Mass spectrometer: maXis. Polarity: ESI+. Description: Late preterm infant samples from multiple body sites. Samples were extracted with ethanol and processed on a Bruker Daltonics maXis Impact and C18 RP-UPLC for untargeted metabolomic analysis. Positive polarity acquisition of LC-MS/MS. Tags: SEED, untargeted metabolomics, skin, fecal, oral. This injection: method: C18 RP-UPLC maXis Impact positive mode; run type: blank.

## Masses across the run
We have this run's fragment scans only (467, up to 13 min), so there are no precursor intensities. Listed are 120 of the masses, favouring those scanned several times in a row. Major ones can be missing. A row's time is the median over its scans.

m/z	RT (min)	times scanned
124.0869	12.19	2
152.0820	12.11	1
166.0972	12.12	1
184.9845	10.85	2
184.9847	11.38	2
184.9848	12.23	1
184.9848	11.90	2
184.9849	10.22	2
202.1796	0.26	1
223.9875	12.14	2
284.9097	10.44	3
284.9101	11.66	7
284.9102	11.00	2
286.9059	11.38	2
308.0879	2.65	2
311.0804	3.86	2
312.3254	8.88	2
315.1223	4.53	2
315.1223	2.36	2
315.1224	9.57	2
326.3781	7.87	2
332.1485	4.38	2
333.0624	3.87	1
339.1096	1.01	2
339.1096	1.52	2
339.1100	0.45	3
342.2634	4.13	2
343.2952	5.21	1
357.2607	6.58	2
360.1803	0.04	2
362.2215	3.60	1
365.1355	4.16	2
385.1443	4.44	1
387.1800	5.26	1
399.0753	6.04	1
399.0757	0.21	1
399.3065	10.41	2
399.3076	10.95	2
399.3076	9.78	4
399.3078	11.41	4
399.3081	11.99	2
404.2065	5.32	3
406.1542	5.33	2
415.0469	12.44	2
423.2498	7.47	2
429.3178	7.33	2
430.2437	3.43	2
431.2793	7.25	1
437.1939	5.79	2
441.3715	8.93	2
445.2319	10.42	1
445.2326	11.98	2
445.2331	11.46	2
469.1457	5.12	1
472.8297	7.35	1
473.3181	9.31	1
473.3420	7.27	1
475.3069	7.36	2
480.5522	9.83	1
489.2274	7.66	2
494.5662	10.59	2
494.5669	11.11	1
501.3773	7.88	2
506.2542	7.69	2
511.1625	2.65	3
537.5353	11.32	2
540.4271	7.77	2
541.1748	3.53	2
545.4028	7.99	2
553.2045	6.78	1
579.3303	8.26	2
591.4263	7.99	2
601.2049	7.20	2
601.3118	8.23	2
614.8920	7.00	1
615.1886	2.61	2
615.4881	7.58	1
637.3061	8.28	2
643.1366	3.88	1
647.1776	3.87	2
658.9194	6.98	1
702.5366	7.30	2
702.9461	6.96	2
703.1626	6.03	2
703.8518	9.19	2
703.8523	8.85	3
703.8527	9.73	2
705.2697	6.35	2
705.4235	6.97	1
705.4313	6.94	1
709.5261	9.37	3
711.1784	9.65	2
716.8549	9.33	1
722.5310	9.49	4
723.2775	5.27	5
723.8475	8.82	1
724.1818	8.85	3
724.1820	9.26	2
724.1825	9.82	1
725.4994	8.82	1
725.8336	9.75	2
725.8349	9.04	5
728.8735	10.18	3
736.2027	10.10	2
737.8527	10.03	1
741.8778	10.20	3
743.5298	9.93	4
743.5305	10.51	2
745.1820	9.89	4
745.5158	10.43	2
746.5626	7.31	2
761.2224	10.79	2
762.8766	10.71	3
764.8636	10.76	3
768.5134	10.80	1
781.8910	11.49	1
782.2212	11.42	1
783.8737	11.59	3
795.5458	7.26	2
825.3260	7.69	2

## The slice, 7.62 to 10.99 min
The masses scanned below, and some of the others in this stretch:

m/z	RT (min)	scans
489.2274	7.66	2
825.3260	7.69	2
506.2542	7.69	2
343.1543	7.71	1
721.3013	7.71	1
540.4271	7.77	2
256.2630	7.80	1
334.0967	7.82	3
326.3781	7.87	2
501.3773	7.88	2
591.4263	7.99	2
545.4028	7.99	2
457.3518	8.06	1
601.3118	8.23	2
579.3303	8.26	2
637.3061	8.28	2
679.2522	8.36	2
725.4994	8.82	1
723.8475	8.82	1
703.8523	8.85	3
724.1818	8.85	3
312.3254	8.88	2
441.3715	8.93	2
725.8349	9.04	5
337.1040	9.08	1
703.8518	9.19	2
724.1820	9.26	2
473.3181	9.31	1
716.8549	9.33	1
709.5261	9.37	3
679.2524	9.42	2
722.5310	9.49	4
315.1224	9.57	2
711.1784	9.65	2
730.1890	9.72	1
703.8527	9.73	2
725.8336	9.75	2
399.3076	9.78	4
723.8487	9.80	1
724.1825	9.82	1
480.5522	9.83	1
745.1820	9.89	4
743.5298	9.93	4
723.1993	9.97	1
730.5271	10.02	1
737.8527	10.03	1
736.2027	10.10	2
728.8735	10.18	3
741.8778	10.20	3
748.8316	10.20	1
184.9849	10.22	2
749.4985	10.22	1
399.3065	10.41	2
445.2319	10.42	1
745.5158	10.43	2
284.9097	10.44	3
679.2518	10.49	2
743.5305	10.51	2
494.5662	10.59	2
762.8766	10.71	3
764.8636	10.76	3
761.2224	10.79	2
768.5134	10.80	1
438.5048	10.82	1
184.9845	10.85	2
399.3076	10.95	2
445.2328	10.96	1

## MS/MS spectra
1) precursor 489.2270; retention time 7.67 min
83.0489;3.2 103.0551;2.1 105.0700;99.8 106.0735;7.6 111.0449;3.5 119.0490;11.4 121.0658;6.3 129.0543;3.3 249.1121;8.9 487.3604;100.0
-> Ion formula probably C30H33O6+. Another ion of the same compound would help confirm this.
Assigned peaks:
  105.0700 C8H9+
  119.0490 C8H7O+
  121.0658 C8H9O+
  249.1121 C14H17O4+

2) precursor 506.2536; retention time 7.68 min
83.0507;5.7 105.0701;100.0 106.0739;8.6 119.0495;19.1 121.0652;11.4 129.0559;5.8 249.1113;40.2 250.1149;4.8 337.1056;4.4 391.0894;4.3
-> [M+NH4]+ of C30H32O6; a weak lead is Cc1ccc(C2OCC(C3OC(c4ccc(C)cc4)OC4COC(c5ccc(C)cc5)OC43)O2)cc1 or something close to it.
Assigned peaks:
  83.0507 C5H7O+
  105.0701 C8H9+
  119.0495 C8H7O+
  121.0652 C8H9O+
  129.0559 C6H9O3+
  249.1113 C14H17O4+
  337.1056 C20H17O5+ (loss of C10H19NO)
Structure candidates for C30H32O6 [M+NH4]+, most likely first:
  Cc1ccc(C2OCC(C3OC(c4ccc(C)cc4)OC4COC(c5ccc(C)cc5)OC43)O2)cc1, p=0.19
  not listed, p=0.81

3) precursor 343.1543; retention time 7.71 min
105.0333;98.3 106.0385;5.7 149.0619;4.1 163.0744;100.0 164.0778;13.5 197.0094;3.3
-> [M+H]+ of C20H22O5; best candidate, uncertain: Di(propylene glycol) dibenzoate, CC(COCC(C)OC(=O)c1ccccc1)OC(=O)c1ccccc1.
Assigned peaks:
  105.0333 C7H5O+
  149.0619 C9H9O2+ (loss of C11H14O3)
  163.0744 C10H11O2+ (loss of C10H12O3)
Structure candidates for C20H22O5 [M+H]+, most likely first:
  Di(propylene glycol) dibenzoate, CC(COCC(C)OC(=O)c1ccccc1)OC(=O)c1ccccc1, p=0.61
  2-(2-benzoyloxypropoxy)propyl benzoate, CC(COC(=O)c1ccccc1)OCC(C)OC(=O)c1ccccc1, p=0.11
  3-(3-benzoyloxypropoxy)propyl benzoate, O=C(OCCCOCCCOC(=O)c1ccccc1)c1ccccc1, p=0.10
  2-(1-benzoyloxypropan-2-yloxy)propyl benzoate, CC(COC(=O)c1ccccc1)OC(C)COC(=O)c1ccccc1, p=0.09
  not listed, p=0.09

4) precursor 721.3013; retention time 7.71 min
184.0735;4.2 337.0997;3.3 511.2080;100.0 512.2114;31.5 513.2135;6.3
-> Formula candidates: C36H49O15+ 0.09. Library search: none.

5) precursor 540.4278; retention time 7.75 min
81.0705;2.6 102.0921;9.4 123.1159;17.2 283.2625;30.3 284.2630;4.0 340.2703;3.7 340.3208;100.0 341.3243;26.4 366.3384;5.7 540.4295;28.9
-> Ion C31H58NO6+, likely [M+H]+ of C31H57NO6; structure open.
Assigned peaks:
  102.0921 C5H12NO+
  123.1159 C9H15+
  283.2625 C18H35O2+
  340.3208 C21H42NO2+
  366.3384 C23H44NO2+ (loss of C8H14O4)
  540.4295 C31H58NO6+ (precursor)
Structure candidates for C31H57NO6 [M+H]+, most likely first:
  CCCCCCCCCCCCCCCC(=O)OCCN1C(C)(C)CC(OC(=O)CCC(=O)O)CC1(C)C (in silico), p=0.23
  not listed, p=0.77

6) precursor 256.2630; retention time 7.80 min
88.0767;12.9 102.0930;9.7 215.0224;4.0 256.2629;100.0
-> [M+H]+ of C16H33NO; a weak lead is Palmitamide, CCCCCCCCCCCCCCCC(N)=O or something close to it.
Assigned peaks:
  88.0767 C4H10NO+ (loss of C12H24)
  102.0930 C5H12NO+ (loss of C11H22)
  256.2629 C16H34NO+ (precursor)
Structure candidates for C16H33NO [M+H]+, most likely first:
  Palmitamide, CCCCCCCCCCCCCCCC(N)=O, p=0.36
  N-(12-methyltridecyl)acetamide, CC(=O)NCCCCCCCCCCCC(C)C, p=0.07
  N-tetradecylacetamide, CCCCCCCCCCCCCCNC(C)=O, p=0.07
  N-methylpentadecanamide, CCCCCCCCCCCCCCC(=O)NC, p=0.03
  not listed, p=0.47

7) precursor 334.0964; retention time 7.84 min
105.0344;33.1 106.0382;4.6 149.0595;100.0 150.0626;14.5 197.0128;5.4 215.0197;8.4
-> No formula scored well. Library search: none.

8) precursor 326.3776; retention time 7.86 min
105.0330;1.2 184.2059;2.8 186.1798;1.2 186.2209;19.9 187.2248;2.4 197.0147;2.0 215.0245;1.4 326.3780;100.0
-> [M]+ of C22H48N; a weak lead is Didecyl-dimethylammonium, CCCCCCCCCC[N+](C)(C)CCCCCCCCCC or something close to it. A better scan would help confirm this.
Assigned peaks:
  184.2059 C12H26N+ (loss of C10H22)
  186.2209 C12H28N+ (loss of C10H20)
  326.3780 C22H48N+ (precursor)

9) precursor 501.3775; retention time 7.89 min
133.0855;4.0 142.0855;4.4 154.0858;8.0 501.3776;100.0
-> Composition C26H54NaO7+; not identified further. Another ion of the same compound would help confirm this.

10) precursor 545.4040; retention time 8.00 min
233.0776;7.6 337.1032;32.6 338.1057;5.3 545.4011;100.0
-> Ion formula probably C28H58NaO8+. Another ion of the same compound would help confirm this.

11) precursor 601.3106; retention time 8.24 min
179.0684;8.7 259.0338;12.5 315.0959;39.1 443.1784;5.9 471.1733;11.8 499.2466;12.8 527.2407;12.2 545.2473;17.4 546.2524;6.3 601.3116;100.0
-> Ion C28H51NaO10P+, likely [M+Na]+ of C28H51O10P; structure open.
Assigned peaks:
  179.0684 C8H12NaO3+
  443.1784 C19H33NaO8P+ (loss of C9H18O2)
  471.1733 C20H33NaO9P+ (loss of C8H18O)
  527.2407 C24H41NaO9P+ (loss of C4H10O)
  545.2473 C24H43NaO10P+ (loss of C4H8)
  601.3116 C28H51NaO10P+ (precursor)

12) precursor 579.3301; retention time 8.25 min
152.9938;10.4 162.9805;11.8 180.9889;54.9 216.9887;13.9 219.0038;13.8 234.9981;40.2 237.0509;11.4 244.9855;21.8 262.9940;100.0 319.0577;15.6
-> Elutes with scan 11, and the two masses fit one molecule, C28H51O10P, as [M+Na]+ there and [M+H]+ here. That would make the ion C28H52O10P+.
Assigned peaks:
  152.9938 C3H6O5P+
  162.9805 C4H4O5P+
  180.9889 C4H6O6P+
  216.9887 C7H6O6P+
  219.0038 C7H8O6P+
  234.9981 C7H8O7P+
  237.0509 C8H14O6P+
  244.9855 C8H6O7P+
  262.9940 C8H8O8P+
Structure candidates for C28H51O10P [M+H]+, most likely first:
  CCCCOC(=O)CC(C(=O)OCCCC)P(=O)(OCCCC)C(CC(=O)OCCCC)C(=O)OCCCC (in silico), p=0.13
  not listed, p=0.87

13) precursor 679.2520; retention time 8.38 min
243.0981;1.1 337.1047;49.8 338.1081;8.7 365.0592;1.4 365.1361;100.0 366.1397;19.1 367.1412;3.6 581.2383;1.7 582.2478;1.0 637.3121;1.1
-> Formula candidates: C40H39O10+ 0.13. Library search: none.

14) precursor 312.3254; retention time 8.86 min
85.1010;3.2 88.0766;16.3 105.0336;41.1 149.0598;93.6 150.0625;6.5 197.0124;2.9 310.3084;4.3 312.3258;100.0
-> Composition C20H42NO+; not identified further. A better scan would help confirm this.

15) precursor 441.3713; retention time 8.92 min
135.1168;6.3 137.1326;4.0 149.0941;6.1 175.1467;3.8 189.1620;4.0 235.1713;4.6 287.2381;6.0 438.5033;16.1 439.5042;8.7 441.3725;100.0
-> Composition C30H49O2+; not identified further.
Assigned peaks:
  135.1168 C10H15+
  137.1326 C10H17+
  175.1467 C13H19+
  189.1620 C14H21+
  235.1713 C15H23O2+
  287.2381 C20H31O+ (loss of C10H18O)
  441.3725 C30H49O2+ (precursor)

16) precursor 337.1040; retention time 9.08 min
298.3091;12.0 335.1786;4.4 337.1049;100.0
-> Ion formula probably C18H18NaO5+. A better scan would help confirm this.

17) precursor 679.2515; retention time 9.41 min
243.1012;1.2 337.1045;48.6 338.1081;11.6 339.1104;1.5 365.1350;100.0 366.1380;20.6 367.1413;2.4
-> Formula candidates: C40H39O10+ 0.20. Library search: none.

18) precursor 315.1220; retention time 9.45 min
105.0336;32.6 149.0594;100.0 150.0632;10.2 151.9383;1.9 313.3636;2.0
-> Likely Diethylene glycol dibenzoate, O=C(OCCOCCOC(=O)c1ccccc1)c1ccccc1 (C18H18O5, [M+H]+). A better scan would help confirm this.
Assigned peaks:
  105.0336 C7H5O+ benzoyl
  149.0594 C9H9O2+ (loss of C9H10O3)
Structure candidates for C18H18O5 [M+H]+, most likely first:
  Diethylene glycol dibenzoate, O=C(OCCOCCOC(=O)c1ccccc1)c1ccccc1, p=0.72
  not listed, p=0.28

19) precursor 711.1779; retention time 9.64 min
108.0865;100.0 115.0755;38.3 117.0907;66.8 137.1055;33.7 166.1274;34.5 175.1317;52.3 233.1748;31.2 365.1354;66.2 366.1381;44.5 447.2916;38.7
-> No formula scored well. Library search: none.

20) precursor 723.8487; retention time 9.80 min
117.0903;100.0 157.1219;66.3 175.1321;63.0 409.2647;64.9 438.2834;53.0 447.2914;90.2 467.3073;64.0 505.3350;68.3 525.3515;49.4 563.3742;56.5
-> No formula scored well. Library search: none.

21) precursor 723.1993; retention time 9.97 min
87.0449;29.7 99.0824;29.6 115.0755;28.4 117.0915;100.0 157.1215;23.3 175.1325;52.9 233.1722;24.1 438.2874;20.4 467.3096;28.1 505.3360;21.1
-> By mass alone: 99.0824 C6H11O+, 87.0449 C4H7O2+. No formula scored well. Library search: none.

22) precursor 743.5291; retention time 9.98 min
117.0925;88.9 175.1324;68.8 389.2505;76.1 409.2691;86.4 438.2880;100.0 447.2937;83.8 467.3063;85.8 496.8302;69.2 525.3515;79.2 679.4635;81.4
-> No formula scored well. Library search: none.

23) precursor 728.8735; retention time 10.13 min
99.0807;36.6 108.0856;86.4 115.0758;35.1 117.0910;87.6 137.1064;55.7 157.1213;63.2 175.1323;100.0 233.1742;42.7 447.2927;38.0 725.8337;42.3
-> No formula scored well. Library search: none.

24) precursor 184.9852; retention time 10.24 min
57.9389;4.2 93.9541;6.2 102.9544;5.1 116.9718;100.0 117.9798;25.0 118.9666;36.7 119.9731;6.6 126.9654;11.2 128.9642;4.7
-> Reads as inorganic or metal-containing ion.

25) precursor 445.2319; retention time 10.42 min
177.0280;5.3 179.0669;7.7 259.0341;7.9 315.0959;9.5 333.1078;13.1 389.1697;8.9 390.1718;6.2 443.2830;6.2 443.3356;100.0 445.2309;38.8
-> Ion formula probably C20H39NaO7P+. Some main peaks are unassigned, so the spectrum may be mixed.

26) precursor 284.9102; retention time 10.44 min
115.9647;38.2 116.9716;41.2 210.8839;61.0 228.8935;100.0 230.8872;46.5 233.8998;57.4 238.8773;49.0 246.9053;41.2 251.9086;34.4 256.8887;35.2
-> Reads as inorganic or metal-containing ion.

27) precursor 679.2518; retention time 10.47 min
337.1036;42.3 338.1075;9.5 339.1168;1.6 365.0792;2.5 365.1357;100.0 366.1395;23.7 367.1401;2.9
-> Formula candidates: C40H39O10+ 0.14. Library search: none.

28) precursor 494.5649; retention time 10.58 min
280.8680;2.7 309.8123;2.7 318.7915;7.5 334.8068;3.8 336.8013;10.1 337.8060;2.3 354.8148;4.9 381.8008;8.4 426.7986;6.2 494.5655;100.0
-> Reads as inorganic or metal-containing ion.

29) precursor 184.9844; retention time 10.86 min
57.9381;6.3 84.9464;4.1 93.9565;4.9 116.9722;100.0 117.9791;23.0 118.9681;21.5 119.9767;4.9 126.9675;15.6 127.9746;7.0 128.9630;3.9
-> Reads as inorganic or metal-containing ion.

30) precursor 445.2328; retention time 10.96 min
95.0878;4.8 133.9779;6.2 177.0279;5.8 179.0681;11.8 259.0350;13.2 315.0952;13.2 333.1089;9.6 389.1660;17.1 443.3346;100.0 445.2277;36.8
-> Ion formula probably C20H39NaO7P+. Some main peaks are unassigned, so the spectrum may be mixed.

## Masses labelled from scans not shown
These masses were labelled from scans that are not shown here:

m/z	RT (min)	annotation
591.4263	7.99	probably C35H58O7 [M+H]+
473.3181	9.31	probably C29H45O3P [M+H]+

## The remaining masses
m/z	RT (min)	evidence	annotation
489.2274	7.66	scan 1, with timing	probably [M+H]+ of the molecule that gives 506.2542 (C30H32O6), usually a lab contaminant
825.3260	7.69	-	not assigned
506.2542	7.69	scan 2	tentatively Cc1ccc(C2OCC(C3OC(c4ccc(C)cc4)OC4COC(c5ccc(C)cc5)OC43)O2)cc1 or an isomer, C30H32O6 [M+NH4]+, usually a lab contaminant
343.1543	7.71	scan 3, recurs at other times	tentatively Di(propylene glycol) dibenzoate, C20H22O5 [M+H]+, usually a lab contaminant (perhaps background, or a peak's tail)
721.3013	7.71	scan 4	not assigned
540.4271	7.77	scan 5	probably C31H57NO6 [M+H]+
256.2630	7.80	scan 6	tentatively Palmitamide or an isomer, C16H33NO [M+H]+, usually a lab contaminant
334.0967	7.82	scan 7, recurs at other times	not assigned (perhaps background, or a peak's tail)
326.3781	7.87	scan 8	tentatively Didecyl-dimethylammonium or an isomer, C22H48N [M]+, usually a lab contaminant
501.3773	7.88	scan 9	probably C26H54NaO7+
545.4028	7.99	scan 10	tentatively C28H58NaO8+
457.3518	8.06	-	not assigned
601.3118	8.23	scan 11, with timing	probably [M+Na]+ of the molecule that gives 579.3303 (C28H51O10P)
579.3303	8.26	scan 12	probably C28H51O10P [M+H]+
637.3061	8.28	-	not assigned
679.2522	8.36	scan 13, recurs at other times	not assigned (perhaps background, or a peak's tail)
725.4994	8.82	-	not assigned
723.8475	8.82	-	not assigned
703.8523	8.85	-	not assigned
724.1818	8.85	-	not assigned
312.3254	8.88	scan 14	probably C20H42NO+
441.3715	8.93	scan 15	C30H49O2+
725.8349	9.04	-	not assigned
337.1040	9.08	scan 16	tentatively C18H18NaO5+
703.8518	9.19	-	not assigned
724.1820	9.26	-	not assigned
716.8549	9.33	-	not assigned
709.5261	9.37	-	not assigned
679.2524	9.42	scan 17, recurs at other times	not assigned (perhaps background, or a peak's tail)
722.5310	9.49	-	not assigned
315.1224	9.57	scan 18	likely Diethylene glycol dibenzoate, C18H18O5 [M+H]+, usually a lab contaminant
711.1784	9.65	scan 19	not assigned
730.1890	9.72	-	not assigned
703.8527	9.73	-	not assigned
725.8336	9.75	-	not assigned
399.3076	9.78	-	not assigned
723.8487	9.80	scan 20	not assigned
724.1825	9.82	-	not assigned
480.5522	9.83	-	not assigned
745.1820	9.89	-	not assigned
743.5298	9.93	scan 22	not assigned
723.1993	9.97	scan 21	not assigned
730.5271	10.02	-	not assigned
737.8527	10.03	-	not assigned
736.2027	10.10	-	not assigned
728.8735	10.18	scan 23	not assigned
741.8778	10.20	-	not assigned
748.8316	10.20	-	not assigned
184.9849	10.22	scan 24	probably an inorganic or metal-containing ion
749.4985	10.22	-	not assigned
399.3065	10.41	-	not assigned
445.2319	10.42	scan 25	tentatively C20H39NaO7P+ (the spectrum may be mixed)
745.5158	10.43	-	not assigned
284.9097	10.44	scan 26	probably an inorganic or metal-containing ion
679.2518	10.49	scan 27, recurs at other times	not assigned (perhaps background, or a peak's tail)
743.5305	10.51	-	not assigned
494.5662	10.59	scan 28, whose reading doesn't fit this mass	not assigned
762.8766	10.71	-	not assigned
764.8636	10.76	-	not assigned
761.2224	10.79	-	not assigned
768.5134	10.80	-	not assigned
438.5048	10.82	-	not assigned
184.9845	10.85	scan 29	probably an inorganic or metal-containing ion
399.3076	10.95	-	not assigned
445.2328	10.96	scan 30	tentatively C20H39NaO7P+ (the spectrum may be mixed)

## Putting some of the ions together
- At 7.69 min, 2 masses probably come from one molecule, tentatively Cc1ccc(C2OCC(C3OC(c4ccc(C)cc4)OC4COC(c5ccc(C)cc5)OC43)O2)cc1 or an isomer (C30H32O6), usually a lab contaminant: 506.2542 [M+NH4]+ and 489.2274 [M+H]+.
- At 8.26 min, 2 masses probably come from one molecule, C28H51O10P: 579.3303 [M+H]+ and 601.3118 [M+Na]+.